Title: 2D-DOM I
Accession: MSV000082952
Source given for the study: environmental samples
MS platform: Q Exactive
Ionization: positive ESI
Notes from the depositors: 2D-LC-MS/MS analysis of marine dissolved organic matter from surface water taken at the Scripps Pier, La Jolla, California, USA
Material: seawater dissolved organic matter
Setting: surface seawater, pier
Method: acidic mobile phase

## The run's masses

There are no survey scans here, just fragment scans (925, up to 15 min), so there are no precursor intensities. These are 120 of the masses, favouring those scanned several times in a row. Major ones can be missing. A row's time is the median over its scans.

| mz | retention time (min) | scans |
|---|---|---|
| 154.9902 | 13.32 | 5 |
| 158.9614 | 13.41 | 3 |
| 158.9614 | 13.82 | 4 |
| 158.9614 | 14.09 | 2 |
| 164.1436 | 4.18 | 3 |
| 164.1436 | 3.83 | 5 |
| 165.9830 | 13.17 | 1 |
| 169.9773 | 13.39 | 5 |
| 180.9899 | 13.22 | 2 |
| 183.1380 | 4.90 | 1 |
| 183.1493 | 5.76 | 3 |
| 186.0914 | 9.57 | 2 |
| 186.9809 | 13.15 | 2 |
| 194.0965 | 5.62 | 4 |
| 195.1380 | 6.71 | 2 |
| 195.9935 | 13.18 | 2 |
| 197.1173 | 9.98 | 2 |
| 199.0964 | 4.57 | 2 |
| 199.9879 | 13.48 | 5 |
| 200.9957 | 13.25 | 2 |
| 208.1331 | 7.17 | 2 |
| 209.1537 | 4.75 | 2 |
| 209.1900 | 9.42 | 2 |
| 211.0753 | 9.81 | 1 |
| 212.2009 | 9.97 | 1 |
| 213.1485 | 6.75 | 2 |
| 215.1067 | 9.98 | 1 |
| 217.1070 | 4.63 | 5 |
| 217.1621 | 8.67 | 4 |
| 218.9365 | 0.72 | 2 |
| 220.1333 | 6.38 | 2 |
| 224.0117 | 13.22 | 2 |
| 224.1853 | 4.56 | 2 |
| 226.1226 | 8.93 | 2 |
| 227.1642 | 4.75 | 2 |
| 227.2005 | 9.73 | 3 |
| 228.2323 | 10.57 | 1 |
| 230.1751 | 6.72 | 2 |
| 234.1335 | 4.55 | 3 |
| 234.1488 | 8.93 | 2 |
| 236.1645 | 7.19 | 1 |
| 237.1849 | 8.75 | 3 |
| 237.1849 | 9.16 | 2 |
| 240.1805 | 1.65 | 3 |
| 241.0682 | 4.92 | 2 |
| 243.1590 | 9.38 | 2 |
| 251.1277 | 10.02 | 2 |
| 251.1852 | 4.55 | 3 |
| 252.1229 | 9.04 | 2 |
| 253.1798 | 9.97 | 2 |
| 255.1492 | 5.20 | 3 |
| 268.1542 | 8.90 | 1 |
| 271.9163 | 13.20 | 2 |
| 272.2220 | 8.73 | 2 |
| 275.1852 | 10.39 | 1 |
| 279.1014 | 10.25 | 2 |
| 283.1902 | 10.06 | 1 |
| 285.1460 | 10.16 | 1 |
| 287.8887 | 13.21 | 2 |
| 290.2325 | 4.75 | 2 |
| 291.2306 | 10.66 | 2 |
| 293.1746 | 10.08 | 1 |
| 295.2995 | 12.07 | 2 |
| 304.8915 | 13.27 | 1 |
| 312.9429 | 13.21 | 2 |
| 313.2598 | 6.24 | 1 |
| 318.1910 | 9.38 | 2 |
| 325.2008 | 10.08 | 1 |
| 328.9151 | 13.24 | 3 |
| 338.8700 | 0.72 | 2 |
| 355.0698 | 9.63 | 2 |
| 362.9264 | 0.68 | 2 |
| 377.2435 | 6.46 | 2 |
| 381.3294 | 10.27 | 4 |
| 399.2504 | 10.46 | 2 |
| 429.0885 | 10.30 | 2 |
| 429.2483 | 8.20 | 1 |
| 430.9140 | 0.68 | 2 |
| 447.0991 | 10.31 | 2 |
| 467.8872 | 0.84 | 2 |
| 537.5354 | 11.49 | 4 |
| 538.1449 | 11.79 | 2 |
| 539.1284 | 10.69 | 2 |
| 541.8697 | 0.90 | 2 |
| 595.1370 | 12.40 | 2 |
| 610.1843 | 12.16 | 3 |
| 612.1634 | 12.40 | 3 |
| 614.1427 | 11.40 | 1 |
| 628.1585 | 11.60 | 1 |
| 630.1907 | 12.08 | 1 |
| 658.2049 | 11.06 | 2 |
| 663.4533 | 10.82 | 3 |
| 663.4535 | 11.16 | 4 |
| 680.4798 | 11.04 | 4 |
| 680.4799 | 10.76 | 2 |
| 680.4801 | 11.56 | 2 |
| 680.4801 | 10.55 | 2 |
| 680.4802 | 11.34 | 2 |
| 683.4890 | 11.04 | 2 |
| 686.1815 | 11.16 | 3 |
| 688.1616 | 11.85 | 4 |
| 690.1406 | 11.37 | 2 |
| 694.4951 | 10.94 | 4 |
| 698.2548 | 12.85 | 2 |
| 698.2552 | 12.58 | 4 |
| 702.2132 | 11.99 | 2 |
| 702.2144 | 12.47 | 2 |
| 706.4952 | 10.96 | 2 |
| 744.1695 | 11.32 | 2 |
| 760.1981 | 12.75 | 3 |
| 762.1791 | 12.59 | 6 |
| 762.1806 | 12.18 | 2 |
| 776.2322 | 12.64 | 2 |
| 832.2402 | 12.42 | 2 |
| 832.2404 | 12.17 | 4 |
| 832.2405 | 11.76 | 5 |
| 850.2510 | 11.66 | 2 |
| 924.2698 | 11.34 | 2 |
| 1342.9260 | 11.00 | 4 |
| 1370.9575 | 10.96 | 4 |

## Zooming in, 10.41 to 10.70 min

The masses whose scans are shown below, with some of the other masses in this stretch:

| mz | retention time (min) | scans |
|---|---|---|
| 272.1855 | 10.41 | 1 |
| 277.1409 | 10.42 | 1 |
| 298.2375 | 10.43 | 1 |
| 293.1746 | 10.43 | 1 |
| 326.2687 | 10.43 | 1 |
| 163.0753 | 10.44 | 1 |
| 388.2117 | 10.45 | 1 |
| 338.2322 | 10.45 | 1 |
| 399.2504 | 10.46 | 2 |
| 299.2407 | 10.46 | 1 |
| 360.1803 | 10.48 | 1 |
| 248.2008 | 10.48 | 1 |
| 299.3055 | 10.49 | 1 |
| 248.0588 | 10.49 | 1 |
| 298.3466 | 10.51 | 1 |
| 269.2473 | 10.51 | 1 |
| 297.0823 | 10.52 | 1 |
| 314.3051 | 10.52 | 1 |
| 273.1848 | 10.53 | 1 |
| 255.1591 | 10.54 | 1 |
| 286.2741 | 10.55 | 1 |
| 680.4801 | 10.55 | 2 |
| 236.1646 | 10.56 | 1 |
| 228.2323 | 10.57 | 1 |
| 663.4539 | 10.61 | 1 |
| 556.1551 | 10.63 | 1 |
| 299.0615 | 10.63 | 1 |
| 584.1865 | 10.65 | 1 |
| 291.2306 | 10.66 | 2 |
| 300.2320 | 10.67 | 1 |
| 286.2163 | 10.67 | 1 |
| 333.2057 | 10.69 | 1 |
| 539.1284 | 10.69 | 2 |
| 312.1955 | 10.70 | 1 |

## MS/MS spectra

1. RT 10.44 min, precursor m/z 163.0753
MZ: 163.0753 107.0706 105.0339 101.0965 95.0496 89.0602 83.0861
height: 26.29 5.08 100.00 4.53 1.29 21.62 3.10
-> Composition C10H11O2+; not identified further.
Peaks:
105.0339: C7H5O+
163.0753: C10H11O2+ precursor

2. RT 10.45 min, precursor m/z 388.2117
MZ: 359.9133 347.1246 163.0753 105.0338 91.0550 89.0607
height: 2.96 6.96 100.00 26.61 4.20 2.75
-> Composition C22H30NO5+; not identified further.
Peaks:
91.0550: C7H7+
105.0338: C7H5O+
163.0753: C10H11O2+

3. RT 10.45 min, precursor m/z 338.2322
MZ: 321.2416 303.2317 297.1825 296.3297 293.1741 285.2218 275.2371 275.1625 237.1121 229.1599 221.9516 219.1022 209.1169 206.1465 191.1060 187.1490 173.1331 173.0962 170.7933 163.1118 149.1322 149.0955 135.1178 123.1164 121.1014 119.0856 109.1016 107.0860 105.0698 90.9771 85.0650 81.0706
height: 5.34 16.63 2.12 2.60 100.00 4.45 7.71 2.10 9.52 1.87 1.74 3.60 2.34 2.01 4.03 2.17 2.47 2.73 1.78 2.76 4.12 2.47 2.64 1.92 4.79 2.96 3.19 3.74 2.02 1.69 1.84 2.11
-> Tentative composition C19H32NO4+. Another ion of the same compound would help confirm this.

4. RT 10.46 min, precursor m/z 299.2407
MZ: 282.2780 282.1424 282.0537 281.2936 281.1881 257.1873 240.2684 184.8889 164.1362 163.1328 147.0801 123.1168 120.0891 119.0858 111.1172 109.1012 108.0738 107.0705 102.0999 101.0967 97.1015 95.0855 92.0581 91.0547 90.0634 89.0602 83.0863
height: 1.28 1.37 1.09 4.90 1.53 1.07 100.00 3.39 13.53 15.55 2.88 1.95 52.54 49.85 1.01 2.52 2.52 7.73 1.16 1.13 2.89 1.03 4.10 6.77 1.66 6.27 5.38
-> Composition C17H32NO3+; not identified further. The selected precursor is its M+1 isotope peak.

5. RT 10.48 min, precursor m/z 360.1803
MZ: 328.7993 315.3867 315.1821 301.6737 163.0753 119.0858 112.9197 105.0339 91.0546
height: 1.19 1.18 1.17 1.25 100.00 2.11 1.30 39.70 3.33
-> [M+NH4]+ of C20H22O5; best candidate, uncertain: Di(propylene glycol) dibenzoate, CC(COCC(C)OC(=O)c1ccccc1)OC(=O)c1ccccc1.
Peaks:
105.0339: C7H5O+
163.0753: C10H11O2+
Possible structures for C20H22O5 [M+NH4]+ (probability):
Di(propylene glycol) dibenzoate, CC(COCC(C)OC(=O)c1ccccc1)OC(=O)c1ccccc1 51%
2-(2-benzoyloxypropoxy)propyl benzoate, CC(COC(=O)c1ccccc1)OCC(C)OC(=O)c1ccccc1 20%
2-(1-benzoyloxypropan-2-yloxy)propyl benzoate, CC(COC(=O)c1ccccc1)OC(C)COC(=O)c1ccccc1 11%
3-(3-benzoyloxypropoxy)propyl benzoate, O=C(OCCCOCCCOC(=O)c1ccccc1)c1ccccc1 5%
something else 13%

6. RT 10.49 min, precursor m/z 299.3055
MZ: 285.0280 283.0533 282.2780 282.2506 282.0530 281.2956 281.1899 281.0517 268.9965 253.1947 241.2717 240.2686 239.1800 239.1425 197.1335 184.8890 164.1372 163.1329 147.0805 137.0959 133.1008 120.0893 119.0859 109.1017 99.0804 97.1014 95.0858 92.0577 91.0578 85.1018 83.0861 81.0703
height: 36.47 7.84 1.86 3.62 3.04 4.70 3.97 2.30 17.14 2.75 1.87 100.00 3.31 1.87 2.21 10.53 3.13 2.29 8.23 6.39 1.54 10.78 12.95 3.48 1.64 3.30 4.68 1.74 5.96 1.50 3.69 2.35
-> Likely formula C18H38N2O ([M+H]+, ion C18H39N2O+).
Peaks:
95.0858: C7H11+
119.0859: C9H11+
137.0959: C9H13O+
240.2686: C16H34N+
281.2956: C18H37N2+

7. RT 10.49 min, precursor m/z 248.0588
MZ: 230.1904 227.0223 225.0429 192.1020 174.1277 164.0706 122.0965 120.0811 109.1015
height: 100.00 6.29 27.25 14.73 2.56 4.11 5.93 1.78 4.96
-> Likely siloxane background ion. A better scan would help confirm this.

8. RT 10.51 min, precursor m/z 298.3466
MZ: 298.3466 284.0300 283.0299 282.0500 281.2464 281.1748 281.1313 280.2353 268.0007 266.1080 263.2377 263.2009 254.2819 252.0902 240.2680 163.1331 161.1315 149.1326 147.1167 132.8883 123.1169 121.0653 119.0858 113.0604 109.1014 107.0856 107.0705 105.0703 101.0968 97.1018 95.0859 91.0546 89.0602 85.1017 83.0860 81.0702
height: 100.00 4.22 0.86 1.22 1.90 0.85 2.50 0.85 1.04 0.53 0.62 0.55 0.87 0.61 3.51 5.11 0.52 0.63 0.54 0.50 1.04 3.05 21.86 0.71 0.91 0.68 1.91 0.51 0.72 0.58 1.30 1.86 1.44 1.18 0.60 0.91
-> Tentative composition C20H44N+.

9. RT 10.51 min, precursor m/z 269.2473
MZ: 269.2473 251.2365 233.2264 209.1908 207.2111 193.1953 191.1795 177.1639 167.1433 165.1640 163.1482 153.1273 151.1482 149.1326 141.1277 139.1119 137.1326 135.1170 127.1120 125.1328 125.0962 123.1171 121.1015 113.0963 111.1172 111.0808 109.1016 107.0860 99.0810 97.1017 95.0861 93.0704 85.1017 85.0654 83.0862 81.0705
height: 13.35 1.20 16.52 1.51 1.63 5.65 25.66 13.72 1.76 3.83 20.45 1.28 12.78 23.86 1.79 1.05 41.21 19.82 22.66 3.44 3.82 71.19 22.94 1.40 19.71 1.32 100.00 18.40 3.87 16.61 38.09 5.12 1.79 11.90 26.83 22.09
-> Likely formula C17H32O2 ([M+H]+, ion C17H33O2+).
Peaks:
81.0705: C6H9+
83.0862: C6H11+
85.0654: C5H9O+
93.0704: C7H9+
95.0861: C7H11+
97.1017: C7H13+
107.0860: C8H11+
109.1016: C8H13+
111.1172: C8H15+
121.1015: C9H13+
123.1171: C9H15+
127.1120: C8H15O+
135.1170: C10H15+
137.1326: C10H17+
151.1482: C11H19+
191.1795: C14H23+
193.1953: C14H25+
233.2264: C17H29+
269.2473: C17H33O2+ precursor

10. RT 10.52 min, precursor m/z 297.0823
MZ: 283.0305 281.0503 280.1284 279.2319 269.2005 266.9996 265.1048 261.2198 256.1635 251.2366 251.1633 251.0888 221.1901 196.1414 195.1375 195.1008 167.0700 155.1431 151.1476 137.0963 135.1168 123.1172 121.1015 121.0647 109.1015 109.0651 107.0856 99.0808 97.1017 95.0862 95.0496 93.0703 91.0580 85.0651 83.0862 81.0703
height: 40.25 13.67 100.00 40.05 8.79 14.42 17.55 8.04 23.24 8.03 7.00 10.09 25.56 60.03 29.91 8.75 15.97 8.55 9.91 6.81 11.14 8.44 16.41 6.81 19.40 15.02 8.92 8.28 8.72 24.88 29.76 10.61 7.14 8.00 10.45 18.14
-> By mass alone: 95.0496 C6H7O+, 93.0703 C7H9+, 85.0651 C5H9O+, 81.0703 C6H9+.

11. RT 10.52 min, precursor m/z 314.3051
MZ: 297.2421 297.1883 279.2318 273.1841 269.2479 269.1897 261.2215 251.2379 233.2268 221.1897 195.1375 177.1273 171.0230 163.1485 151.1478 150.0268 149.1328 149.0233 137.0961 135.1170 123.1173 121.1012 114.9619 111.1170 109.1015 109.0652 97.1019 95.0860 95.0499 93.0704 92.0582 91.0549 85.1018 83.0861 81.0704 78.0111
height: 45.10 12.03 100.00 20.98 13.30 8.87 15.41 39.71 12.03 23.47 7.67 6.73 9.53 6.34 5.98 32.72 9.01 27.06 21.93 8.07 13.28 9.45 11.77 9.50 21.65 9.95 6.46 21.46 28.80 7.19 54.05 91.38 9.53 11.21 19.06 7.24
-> Tentative composition C19H40NO2+. This spectrum alone may not be enough to confirm it.

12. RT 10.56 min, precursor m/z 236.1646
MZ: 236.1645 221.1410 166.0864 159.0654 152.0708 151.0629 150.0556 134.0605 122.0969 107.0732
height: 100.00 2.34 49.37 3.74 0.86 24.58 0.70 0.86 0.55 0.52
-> [M+H]+ of C14H21NO2; best candidate, uncertain: Padimate A, CCCCCOC(=O)c1ccc(N(C)C)cc1.
Peaks:
151.0629: C8H9NO2+•
166.0864: C9H12NO2+
236.1645: C14H22NO2+ precursor
Possible structures for C14H21NO2 [M+H]+ (probability):
Padimate A, CCCCCOC(=O)c1ccc(N(C)C)cc1 78%
3-methylbutyl 3-(dimethylamino)benzoate, CC(C)CCOC(=O)c1cccc(N(C)C)c1 4%
something else 18%

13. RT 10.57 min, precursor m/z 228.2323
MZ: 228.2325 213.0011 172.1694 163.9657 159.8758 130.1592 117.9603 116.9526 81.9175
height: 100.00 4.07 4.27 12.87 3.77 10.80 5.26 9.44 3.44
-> Likely formula C14H29NO ([M+H]+, ion C14H30NO+).

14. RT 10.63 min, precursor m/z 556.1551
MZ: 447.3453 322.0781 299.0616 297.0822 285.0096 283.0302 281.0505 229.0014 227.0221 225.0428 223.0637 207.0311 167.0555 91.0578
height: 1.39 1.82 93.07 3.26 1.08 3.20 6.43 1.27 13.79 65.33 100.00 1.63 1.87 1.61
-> Likely siloxane background ion.

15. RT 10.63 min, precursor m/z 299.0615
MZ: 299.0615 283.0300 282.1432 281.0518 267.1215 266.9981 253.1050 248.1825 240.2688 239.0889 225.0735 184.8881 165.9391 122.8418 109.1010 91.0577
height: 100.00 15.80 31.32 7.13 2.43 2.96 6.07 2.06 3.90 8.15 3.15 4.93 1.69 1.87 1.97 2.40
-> Losses from the precursor: H2O to 281.0518.

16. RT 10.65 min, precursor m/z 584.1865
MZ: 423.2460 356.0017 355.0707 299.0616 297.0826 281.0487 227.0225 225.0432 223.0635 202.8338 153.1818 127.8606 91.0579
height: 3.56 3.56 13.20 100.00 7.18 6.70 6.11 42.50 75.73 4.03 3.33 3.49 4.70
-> Likely siloxane background ion.

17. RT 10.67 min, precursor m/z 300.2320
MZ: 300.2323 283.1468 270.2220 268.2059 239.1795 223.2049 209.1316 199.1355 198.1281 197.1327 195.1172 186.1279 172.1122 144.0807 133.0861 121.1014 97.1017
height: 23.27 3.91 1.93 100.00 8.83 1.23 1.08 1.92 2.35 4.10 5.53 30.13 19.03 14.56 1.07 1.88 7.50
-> Likely formula C20H29NO ([M+H]+, ion C20H30NO+).
Peaks:
97.1017: C7H13+
144.0807: C10H10N+
172.1122: C12H14N+
186.1279: C13H16N+
197.1327: C15H17+
239.1795: C18H23+
268.2059: C19H26N+
300.2323: C20H30NO+ precursor
Possible structures for C20H29NO [M+H]+ (probability):
CON=C1c2cc(C(C)C)ccc2C2(C)CCCC(C)(C)C12 7%
CON=C1CC2C(C)CCCC2(C)c2ccc(C(C)C)cc21 (in silico) 4%
something else 89%

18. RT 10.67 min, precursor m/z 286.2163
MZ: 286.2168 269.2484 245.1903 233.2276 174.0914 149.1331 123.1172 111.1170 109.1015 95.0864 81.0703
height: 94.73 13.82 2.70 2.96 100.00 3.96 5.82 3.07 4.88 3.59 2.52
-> Composition C19H28NO+; not identified further.
Peaks:
109.1015: C8H13+
123.1172: C9H15+
174.0914: C11H12NO+
286.2168: C19H28NO+ precursor

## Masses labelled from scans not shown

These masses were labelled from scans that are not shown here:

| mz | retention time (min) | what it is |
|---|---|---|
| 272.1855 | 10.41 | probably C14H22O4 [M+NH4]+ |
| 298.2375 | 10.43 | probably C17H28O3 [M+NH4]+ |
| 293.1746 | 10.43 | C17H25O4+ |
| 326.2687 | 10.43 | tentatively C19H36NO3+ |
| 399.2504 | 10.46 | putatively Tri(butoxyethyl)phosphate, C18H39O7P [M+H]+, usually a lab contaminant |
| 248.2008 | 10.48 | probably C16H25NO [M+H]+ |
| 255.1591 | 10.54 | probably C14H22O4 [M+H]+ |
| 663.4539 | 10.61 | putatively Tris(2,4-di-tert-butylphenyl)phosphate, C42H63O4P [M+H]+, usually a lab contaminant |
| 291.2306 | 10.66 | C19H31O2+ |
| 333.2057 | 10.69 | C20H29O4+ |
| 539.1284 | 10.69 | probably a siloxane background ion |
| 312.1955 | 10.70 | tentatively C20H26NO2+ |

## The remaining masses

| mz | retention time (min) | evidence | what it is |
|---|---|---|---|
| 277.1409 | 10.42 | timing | probably [M+Na]+ of the molecule that gives 272.1855 (C14H22O4) |
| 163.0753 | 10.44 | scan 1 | C10H11O2+ |
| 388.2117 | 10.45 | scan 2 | C22H30NO5+ |
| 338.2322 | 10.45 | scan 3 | tentatively C19H32NO4+ |
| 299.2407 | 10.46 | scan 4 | perhaps an isotope peak of C17H32NO3+ |
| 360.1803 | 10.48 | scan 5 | tentatively Di(propylene glycol) dibenzoate, C20H22O5 [M+NH4]+, usually a lab contaminant |
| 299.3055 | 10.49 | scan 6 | probably C18H38N2O [M+H]+ |
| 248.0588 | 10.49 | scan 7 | probably a siloxane background ion |
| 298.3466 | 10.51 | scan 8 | tentatively C20H44N+ |
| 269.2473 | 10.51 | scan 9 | probably C17H32O2 [M+H]+ |
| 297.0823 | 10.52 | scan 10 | no label |
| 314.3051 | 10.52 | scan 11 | tentatively C19H40NO2+ |
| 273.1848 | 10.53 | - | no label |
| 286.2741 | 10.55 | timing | probably [M+NH4]+ of the molecule that gives 269.2473 (C17H32O2) |
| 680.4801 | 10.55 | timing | probably [M+NH4]+ of the molecule that gives 663.4539 (putatively Tris(2,4-di-tert-butylphenyl)phosphate), usually a lab contaminant |
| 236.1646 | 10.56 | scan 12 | tentatively Padimate A, C14H21NO2 [M+H]+ |
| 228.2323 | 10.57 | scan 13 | probably C14H29NO [M+H]+ |
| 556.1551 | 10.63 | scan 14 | probably a siloxane background ion |
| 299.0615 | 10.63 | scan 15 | no label |
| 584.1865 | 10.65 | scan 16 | probably a siloxane background ion |
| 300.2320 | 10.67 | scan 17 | probably C20H29NO [M+H]+ |
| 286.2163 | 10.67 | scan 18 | C19H28NO+ |

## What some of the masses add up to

- At 10.41 min, 2 masses probably come from one molecule, C14H22O4: 272.1855 [M+NH4]+ and 277.1409 [M+Na]+.
- At 10.51 min, 2 masses probably come from one molecule, C17H32O2: 269.2473 [M+H]+ and 286.2741 [M+NH4]+.
- At 10.61 min, 2 masses probably come from one molecule, putatively Tris(2,4-di-tert-butylphenyl)phosphate (C42H63O4P), usually a lab contaminant: 663.4539 [M+H]+ and 680.4801 [M+NH4]+.